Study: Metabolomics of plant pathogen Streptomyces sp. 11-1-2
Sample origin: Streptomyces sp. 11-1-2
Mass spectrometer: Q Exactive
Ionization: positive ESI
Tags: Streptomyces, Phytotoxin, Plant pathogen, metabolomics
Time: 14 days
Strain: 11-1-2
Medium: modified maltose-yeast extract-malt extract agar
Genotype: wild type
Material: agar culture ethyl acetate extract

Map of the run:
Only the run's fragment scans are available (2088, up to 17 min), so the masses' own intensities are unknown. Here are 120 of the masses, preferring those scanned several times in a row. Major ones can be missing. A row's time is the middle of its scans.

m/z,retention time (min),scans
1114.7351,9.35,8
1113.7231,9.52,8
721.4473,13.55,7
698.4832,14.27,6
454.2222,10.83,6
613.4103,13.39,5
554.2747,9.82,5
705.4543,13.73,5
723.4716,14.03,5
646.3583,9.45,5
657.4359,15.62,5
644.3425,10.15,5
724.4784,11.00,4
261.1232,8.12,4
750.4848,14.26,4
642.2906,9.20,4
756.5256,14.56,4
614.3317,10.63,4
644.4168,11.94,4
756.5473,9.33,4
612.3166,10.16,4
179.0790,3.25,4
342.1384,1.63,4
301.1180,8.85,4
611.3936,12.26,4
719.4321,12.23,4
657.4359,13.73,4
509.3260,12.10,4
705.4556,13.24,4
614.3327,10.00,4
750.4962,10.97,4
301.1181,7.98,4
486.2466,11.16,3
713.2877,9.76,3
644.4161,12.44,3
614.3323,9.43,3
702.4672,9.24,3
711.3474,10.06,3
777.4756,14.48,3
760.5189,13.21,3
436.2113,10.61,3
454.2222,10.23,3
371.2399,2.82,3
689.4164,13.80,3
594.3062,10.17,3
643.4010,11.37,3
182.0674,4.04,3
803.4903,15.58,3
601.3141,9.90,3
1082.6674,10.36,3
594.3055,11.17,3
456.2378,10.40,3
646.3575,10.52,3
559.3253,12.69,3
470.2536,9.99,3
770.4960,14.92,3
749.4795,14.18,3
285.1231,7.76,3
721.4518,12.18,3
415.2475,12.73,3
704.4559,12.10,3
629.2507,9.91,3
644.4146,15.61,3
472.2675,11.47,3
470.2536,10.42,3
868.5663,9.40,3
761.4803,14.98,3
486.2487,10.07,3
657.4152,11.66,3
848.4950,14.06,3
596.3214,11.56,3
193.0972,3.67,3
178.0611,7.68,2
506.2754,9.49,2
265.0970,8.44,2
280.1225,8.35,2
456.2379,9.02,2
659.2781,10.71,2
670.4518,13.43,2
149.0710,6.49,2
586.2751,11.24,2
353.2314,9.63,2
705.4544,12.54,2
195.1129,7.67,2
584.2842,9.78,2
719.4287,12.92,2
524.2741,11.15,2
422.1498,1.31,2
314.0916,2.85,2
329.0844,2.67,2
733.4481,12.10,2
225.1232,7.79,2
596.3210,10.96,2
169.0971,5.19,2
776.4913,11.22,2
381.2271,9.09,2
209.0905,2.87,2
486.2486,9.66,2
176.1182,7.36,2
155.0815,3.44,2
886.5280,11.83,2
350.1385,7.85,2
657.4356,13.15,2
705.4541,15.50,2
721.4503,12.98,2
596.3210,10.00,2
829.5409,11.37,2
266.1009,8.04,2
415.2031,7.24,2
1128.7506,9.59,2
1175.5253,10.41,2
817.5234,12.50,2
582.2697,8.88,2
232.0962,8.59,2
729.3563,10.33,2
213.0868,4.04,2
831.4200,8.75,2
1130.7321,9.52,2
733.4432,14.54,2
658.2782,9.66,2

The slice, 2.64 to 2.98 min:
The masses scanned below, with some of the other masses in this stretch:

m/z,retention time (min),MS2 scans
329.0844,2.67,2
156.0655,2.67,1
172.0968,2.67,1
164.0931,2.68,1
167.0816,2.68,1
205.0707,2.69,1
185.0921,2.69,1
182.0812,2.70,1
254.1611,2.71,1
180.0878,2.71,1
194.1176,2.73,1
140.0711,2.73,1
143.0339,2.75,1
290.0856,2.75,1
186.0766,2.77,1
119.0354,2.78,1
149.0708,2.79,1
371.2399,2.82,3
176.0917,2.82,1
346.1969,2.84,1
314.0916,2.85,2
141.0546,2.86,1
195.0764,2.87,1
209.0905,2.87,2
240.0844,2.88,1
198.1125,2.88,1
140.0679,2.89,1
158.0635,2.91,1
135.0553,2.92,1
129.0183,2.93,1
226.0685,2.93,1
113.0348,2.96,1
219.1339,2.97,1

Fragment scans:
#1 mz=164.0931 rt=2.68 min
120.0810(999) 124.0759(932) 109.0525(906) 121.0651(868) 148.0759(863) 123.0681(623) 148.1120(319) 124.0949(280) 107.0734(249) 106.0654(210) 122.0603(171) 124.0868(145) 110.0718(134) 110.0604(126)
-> Composition C7H10N5+; not identified further. This scan alone may not settle the call. Much of the strong signal is not assigned to this ion.

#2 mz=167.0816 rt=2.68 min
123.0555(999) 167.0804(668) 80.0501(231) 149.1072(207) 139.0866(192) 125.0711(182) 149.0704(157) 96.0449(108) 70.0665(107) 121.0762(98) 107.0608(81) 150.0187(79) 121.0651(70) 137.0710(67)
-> C8H11N2O2+; most likely C8H10N2O2 as [M+H]+. No structure assigned.
Peak assignments:
- 167.0804 = precursor
- 149.0704 = C8H9N2O+ loss of H2O
- 139.0866 = C7H11N2O+ loss of CO
- 137.0710 = C7H9N2O+ loss of CH2O
- 125.0711 = C6H9N2O+ loss of C2H2O
- 123.0555 = C6H7N2O+ loss of C2H4O
- 121.0762 = C7H9N2+ loss of CH2O2
- 107.0608 = C6H7N2+ loss of C2H4O2
- 96.0449 = C5H6NO+ loss of C3H5NO
- 80.0501 = C5H6N+ loss of C3H5NO2

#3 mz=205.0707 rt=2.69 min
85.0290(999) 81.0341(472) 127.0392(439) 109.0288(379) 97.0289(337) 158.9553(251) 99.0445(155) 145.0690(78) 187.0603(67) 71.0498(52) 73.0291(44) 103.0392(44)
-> Composition C8H13O6+; not identified further.
Peak assignments:
- 187.0603 = C8H11O5+ loss of H2O
- 127.0392 = C6H7O3+ loss of C2H6O3
- 109.0288 = C6H5O2+
- 103.0392 = C4H7O3+ loss of C4H6O3
- 99.0445 = C5H7O2+ loss of C3H6O4
- 97.0289 = C5H5O2+ loss of C3H8O4
- 85.0290 = C4H5O2+ loss of C4H8O4
- 81.0341 = C5H5O+ loss of C3H8O5
- 73.0291 = C3H5O2+ loss of C5H8O4
- 71.0498 = C4H7O+ loss of C4H6O5

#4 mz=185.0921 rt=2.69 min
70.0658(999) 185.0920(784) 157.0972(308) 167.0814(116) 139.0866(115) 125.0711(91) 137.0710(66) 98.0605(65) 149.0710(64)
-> C8H13N2O3+; most likely C8H12N2O3 as [M+H]+. No structure assigned.
Peak assignments:
- 185.0920 = precursor
- 167.0814 = C8H11N2O2+ loss of H2O
- 157.0972 = C7H13N2O2+ loss of CO
- 149.0710 = C8H9N2O+ loss of 2 H2O
- 139.0866 = C7H11N2O+ loss of CH2O2
- 137.0710 = C7H9N2O+ loss of CH4O2
- 125.0711 = C6H9N2O+ loss of C2H4O2
- 98.0605 = C5H8NO+ loss of C3H5NO2
- 70.0658 = C4H8N+ loss of C4H5NO3
Ranked candidates for C8H12N2O3 [M+H]+:
- O=C1NC(CO)C(=O)N2CCCC12, p=17%
- other, p=83%

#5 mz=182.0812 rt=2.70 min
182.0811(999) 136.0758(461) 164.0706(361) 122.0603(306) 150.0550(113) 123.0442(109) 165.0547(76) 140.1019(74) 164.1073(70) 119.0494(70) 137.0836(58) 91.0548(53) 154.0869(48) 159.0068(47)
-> C9H12NO3+; most likely C9H11NO3 as [M+H]+. No structure assigned.
Peak assignments:
- 182.0811 = precursor
- 165.0547 = C9H9O3+ loss of NH3
- 164.0706 = C9H10NO2+ loss of H2O
- 154.0869 = C8H12NO2+ loss of CO
- 150.0550 = C8H8NO2+ loss of CH4O
- 137.0836 = C8H11NO+•
- 136.0758 = C8H10NO+ loss of CH2O2
- 123.0442 = C7H7O2+ loss of C2H5NO
- 122.0603 = C7H8NO+ loss of C2H4O2
- 119.0494 = C8H7O+ loss of CH5NO2
- 91.0548 = C7H7+ loss of C2H5NO3

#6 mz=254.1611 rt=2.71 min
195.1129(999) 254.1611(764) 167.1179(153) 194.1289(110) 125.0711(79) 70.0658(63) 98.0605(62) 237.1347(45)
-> C11H20N5O2+; most likely C11H19N5O2 as [M+H]+. No structure assigned. Class: Carboxylic acids and derivatives.
Peak assignments:
- 254.1611 = precursor
- 237.1347 = C11H17N4O2+ loss of NH3
- 195.1129 = C10H15N2O2+ loss of CH5N3
- 194.1289 = C10H16N3O+ loss of CH4N2O
- 167.1179 = C9H15N2O+ loss of C2H5N3O
- 125.0711 = C6H9N2O+ loss of C5H11N3O
- 98.0605 = C5H8NO+ loss of C6H12N4O
- 70.0658 = C4H8N+ loss of C7H12N4O2
Ranked candidates for C11H19N5O2 [M+H]+:
- Verpacamide A, NC(N)=NCCCC1NC(=O)C2CCCN2C1=O, p=58%
- other, p=42%

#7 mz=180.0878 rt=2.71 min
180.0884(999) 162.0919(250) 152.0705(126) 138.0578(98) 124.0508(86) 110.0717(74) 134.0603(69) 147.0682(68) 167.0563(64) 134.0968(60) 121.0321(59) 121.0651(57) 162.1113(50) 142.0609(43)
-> Best ion formula, uncertain: C7H10N5O+. This spectrum alone may not be enough to confirm it.

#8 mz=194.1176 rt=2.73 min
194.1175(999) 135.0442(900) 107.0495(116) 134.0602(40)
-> Composition C11H16NO2+; not identified further.
Peak assignments:
- 194.1175 = precursor
- 135.0442 = C8H7O2+ loss of C3H9N
- 134.0602 = C8H8NO+ loss of C3H8O
- 107.0495 = C7H7O+ loss of C4H9NO

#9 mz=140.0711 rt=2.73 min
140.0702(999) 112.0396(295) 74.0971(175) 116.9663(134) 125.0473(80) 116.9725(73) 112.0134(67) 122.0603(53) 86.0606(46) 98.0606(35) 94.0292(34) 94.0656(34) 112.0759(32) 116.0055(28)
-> C7H10NO2+; most likely C7H9NO2 as [M+H]+. No structure assigned.
Peak assignments:
- 140.0702 = precursor
- 125.0473 = C6H7NO2+•
- 122.0603 = C7H8NO+ loss of H2O
- 112.0759 = C6H10NO+ loss of CO
- 112.0396 = C5H6NO2+ loss of C2H4
- 98.0606 = C5H8NO+ loss of C2H2O
- 94.0656 = C6H8N+ loss of CH2O2
- 94.0292 = C5H4NO+ loss of C2H6O
- 86.0606 = C4H8NO+ loss of C3H2O

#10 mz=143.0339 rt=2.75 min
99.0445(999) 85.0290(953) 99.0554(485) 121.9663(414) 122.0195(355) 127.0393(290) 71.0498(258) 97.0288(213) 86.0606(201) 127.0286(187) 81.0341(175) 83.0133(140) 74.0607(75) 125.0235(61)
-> Composition C6H7O4+; not identified further.
Peak assignments:
- 125.0235 = C6H5O3+ loss of H2O
- 99.0445 = C5H7O2+ loss of CO2
- 97.0288 = C5H5O2+ loss of CH2O2
- 85.0290 = C4H5O2+ loss of C2H2O2
- 83.0133 = C4H3O2+ loss of C2H4O2
- 81.0341 = C5H5O+ loss of CH2O3
- 71.0498 = C4H7O+ loss of C2O3

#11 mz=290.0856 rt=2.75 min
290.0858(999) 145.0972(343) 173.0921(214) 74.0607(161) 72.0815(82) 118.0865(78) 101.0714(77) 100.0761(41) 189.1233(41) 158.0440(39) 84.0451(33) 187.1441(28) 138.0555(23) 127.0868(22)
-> Losses from the precursor: C5H8O4 to 158.0440. By mass alone: 138.0555 C7H8NO2+, 127.0868 C6H11N2O+, 118.0865 C5H12NO2+, 101.0714 C4H9N2O+, 100.0761 C5H10NO+, 84.0451 C4H6NO+, 74.0607 C3H8NO+.

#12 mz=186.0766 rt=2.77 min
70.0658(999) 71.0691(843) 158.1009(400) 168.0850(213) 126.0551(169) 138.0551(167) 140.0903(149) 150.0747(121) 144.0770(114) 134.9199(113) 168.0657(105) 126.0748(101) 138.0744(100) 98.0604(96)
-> Composition C8H12NO4+; not identified further.

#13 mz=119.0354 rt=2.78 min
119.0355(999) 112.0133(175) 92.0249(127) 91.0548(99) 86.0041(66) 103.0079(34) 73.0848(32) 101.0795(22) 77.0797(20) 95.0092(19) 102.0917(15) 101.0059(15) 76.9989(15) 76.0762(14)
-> Best ion formula, uncertain: C5H3N4+. May be an in-source fragment.

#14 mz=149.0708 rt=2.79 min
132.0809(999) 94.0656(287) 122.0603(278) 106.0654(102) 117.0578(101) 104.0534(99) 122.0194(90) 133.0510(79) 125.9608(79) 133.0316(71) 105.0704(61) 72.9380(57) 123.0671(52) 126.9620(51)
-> Composition C8H9N2O+; not identified further. Much of the strong signal is not assigned to this ion.

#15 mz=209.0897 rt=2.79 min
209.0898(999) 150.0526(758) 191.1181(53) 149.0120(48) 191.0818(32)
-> C8H14N2NaO3+; most likely C8H14N2O3 as [M+Na]+. No structure assigned.
Peak assignments:
- 209.0898 = precursor
- 150.0526 = C6H9NNaO2+ loss of C2H5NO
Ranked candidates for C8H14N2O3 [M+Na]+:
- 1-(3-amino-3-oxopropyl)pyrrolidine-2-carboxylic acid, NC(=O)CCN1CCCC1C(=O)O, p=45%
- 4-[(4-amino-4-oxobutan-2-yl)amino]but-2-enoic acid, CC(CC(N)=O)NCC=CC(=O)O, p=5%
- other, p=50%

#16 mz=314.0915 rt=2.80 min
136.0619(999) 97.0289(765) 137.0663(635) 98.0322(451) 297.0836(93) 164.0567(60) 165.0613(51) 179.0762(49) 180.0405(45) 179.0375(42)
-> [M+H]+ of C11H15N5O4S; probably 5'-Deoxy-5'-(methylsulfinyl)adenosine, C[S+]([O-])CC1OC(n2cnc3c(N)ncnc32)C(O)C1O or a near isomer. Class: 5'-deoxyribonucleosides.
Peak assignments:
- 180.0405 = C7H6N3O3+ loss of C4H10N2OS
- 179.0375 = C6H11O4S+ loss of C5H5N5
- 164.0567 = C6H6N5O+ loss of C5H10O3S
- 136.0619 = C5H6N5+ loss of C6H10O4S
- 97.0289 = C5H5O2+
Ranked candidates for C11H15N5O4S [M+H]+:
- 5'-Deoxy-5'-(methylsulfinyl)adenosine, C[S+]([O-])CC1OC(n2cnc3c(N)ncnc32)C(O)C1O, p=36%
- other, p=64%

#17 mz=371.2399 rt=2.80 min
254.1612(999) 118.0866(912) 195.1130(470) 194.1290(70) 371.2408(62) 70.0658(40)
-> [M+H]+ of C16H30N6O4; a weak lead is Arg-Val-Pro, CC(C)C(NC(=O)C(N)CCCN=C(N)N)C(=O)N1CCCC1C(=O)O or something close to it. This scan alone may not settle the call.
Peak assignments:
- 371.2408 = precursor
- 254.1612 = C11H20N5O2+ loss of C5H11NO2
- 195.1130 = C10H15N2O2+ loss of C6H16N4O2
- 194.1290 = C10H16N3O+ loss of C6H15N3O3
- 118.0866 = C5H12NO2+
- 70.0658 = C4H8N+

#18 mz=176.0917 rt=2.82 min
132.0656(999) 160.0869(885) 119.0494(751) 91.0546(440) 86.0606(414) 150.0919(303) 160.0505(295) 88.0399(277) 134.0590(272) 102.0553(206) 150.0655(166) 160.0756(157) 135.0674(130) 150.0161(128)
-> C7H14NO4+; most likely C7H13NO4 as [M+H]+. No structure assigned. Much of the strong signal is not assigned to this ion.

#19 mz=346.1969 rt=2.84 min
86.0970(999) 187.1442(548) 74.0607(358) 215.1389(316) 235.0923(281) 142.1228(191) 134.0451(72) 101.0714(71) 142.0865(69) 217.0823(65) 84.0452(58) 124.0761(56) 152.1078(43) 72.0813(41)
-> Best ion formula, uncertain: C15H28N3O6+.
Peak assignments:
- 235.0923 = C8H15N2O6+ loss of C7H13N
- 217.0823 = C8H13N2O5+ loss of C7H15NO
- 215.1389 = C10H19N2O3+ loss of C5H9NO3
- 187.1442 = C9H19N2O2+ loss of C6H9NO4
- 152.1078 = C9H14NO+ loss of C6H14N2O5
- 142.1228 = C8H16NO+
- 142.0865 = C7H12NO2+
- 134.0451 = C4H8NO4+
- 124.0761 = C7H10NO+
- 101.0714 = C4H9N2O+
- 86.0970 = C5H12N+
- 84.0452 = C4H6NO+
- 74.0607 = C3H8NO+
- 72.0813 = C4H10N+
Ranked candidates for C15H27N3O6 [M+H]+:
- CCC(C)C(NC(=O)C(NC(=O)C(C)NC(C)=O)C(C)O)C(=O)O (in silico), p=12%
- other, p=88%

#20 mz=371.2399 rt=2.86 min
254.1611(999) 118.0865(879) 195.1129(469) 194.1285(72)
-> [M+H]+ of C16H30N6O4; a weak lead is Arg-Val-Pro, CC(C)C(NC(=O)C(N)CCCN=C(N)N)C(=O)N1CCCC1C(=O)O or something close to it. Class: Carboxylic acids and derivatives. This scan alone may not settle the call.
Peak assignments:
- 254.1611 = C11H20N5O2+ loss of C5H11NO2
- 195.1129 = C10H15N2O2+ loss of C6H16N4O2
- 194.1285 = C10H16N3O+ loss of C6H15N3O3
- 118.0865 = C5H12NO2+

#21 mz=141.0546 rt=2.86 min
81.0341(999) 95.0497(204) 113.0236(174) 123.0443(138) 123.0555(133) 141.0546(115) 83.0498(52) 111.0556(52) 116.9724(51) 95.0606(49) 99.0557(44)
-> C7H9O3+; most likely C7H8O3 as [M+H]+. No structure assigned.
Peak assignments:
- 141.0546 = precursor
- 123.0443 = C7H7O2+ loss of H2O
- 113.0236 = C5H5O3+ loss of C2H4
- 95.0497 = C6H7O+ loss of CH2O2
- 83.0498 = C5H7O+ loss of C2H2O2
- 81.0341 = C5H5O+ loss of C2H4O2

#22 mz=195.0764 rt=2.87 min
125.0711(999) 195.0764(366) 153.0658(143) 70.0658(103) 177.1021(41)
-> Composition C9H11N2O3+; not identified further.
Peak assignments:
- 195.0764 = precursor
- 153.0658 = C7H9N2O2+ loss of C2H2O
- 125.0711 = C6H9N2O+ loss of C3H2O2
- 70.0658 = C4H8N+ loss of C5H3NO3

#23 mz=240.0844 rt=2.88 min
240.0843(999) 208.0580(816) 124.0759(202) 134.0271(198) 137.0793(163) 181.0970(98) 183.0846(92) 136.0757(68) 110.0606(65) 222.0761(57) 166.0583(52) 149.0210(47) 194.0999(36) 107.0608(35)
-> C9H15NNaO5+; most likely C9H15NO5 as [M+Na]+. No structure assigned. This scan alone may not settle the call.
Peak assignments:
- 240.0843 = precursor
- 208.0580 = C8H11NNaO4+ loss of CH4O
- 149.0210 = C6H6NaO3+ loss of C3H9NO2
- 136.0757 = C8H10NO+
- 124.0759 = C7H10NO+ loss of C2H5NaO4
- 110.0606 = C6H8NO+ loss of C3H7NaO4

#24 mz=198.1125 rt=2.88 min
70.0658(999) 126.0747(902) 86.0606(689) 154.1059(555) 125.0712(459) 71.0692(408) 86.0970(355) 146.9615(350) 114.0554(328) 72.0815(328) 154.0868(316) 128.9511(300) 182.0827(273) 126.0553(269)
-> Best ion formula, uncertain: C10H16NO3+.

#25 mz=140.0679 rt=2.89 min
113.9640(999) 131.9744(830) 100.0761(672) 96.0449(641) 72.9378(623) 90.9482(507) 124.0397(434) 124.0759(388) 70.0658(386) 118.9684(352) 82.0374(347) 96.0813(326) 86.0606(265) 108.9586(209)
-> By mass alone: 100.0761 C5H10NO+, 96.0449 C5H6NO+, 86.0606 C4H8NO+.

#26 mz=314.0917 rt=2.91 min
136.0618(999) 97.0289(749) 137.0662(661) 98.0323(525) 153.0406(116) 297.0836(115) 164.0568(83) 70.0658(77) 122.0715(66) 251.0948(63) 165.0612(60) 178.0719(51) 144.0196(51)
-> [M+H]+ of C11H15N5O4S; probably 5'-Deoxy-5'-(methylsulfinyl)adenosine, C[S+]([O-])CC1OC(n2cnc3c(N)ncnc32)C(O)C1O or a near isomer. Class: 5'-deoxyribonucleosides.
Peak assignments:
- 178.0719 = C7H8N5O+ loss of C4H8O3S
- 164.0568 = C6H6N5O+ loss of C5H10O3S
- 153.0406 = C5H5N4O2+ loss of C6H11NO2S
- 136.0618 = C5H6N5+ loss of C6H10O4S
- 122.0715 = C6H8N3+ loss of C5H8N2O4S
- 97.0289 = C5H5O2+
- 70.0658 = C4H8N+
Ranked candidates for C11H15N5O4S [M+H]+:
- 5'-Deoxy-5'-(methylsulfinyl)adenosine, C[S+]([O-])CC1OC(n2cnc3c(N)ncnc32)C(O)C1O, p=36%
- other, p=64%

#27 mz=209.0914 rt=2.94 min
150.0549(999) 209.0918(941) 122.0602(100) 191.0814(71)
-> C10H13N2O3+; most likely C10H12N2O3 as [M+H]+. No structure assigned.
Peak assignments:
- 209.0918 = precursor
- 191.0814 = C10H11N2O2+ loss of H2O
- 150.0549 = C8H8NO2+ loss of C2H5NO
- 122.0602 = C7H8NO+ loss of C3H5NO2

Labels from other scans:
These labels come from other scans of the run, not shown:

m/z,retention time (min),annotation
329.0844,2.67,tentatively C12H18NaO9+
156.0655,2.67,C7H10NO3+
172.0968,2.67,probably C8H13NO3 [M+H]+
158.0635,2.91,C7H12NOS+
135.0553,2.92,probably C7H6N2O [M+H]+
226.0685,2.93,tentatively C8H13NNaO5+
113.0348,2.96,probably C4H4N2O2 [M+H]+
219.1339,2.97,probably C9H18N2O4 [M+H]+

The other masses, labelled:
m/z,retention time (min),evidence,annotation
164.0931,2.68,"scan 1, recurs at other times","probably C7H10N5+ (the spectrum may be mixed) (perhaps background, or a peak's tail)"
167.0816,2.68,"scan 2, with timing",probably [M+H-H2O]+ of the molecule that gives 185.0921 (C8H12N2O3)
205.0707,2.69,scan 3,C8H13O6+
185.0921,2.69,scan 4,probably C8H12N2O3 [M+H]+
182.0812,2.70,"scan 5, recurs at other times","probably C9H11NO3 [M+H]+ (perhaps background, or a peak's tail)"
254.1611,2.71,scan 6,probably C11H19N5O2 [M+H]+
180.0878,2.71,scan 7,tentatively C7H10N5O+
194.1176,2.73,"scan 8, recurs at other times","C11H16NO2+ (perhaps background, or a peak's tail)"
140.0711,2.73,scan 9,probably C7H9NO2 [M+H]+
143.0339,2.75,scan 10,C6H7O4+
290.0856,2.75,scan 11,unassigned
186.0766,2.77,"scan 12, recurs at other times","probably C8H12NO4+ (perhaps background, or a peak's tail)"
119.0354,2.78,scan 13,tentatively C5H3N4+
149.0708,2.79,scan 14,probably C8H9N2O+ (the spectrum may be mixed)
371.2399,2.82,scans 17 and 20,"tentatively Arg-Val-Pro or an isomer, C16H30N6O4 [M+H]+"
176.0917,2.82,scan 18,probably C7H13NO4 [M+H]+ (the spectrum may be mixed)
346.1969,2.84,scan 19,tentatively C15H28N3O6+
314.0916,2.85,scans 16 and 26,"likely 5'-Deoxy-5'-(methylsulfinyl)adenosine or an isomer, C11H15N5O4S [M+H]+"
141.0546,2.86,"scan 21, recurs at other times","probably C7H8O3 [M+H]+ (perhaps background, or a peak's tail)"
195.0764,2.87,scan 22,C9H11N2O3+
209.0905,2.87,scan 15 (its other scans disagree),probably C8H14N2O3 [M+Na]+
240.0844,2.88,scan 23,probably C9H15NO5 [M+Na]+
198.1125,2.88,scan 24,tentatively C10H16NO3+
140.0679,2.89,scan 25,unassigned
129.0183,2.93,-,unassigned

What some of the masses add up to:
- At 2.69 min, 2 masses probably come from one molecule, C8H12N2O3: 185.0921 [M+H]+ and 167.0816 [M+H-H2O]+.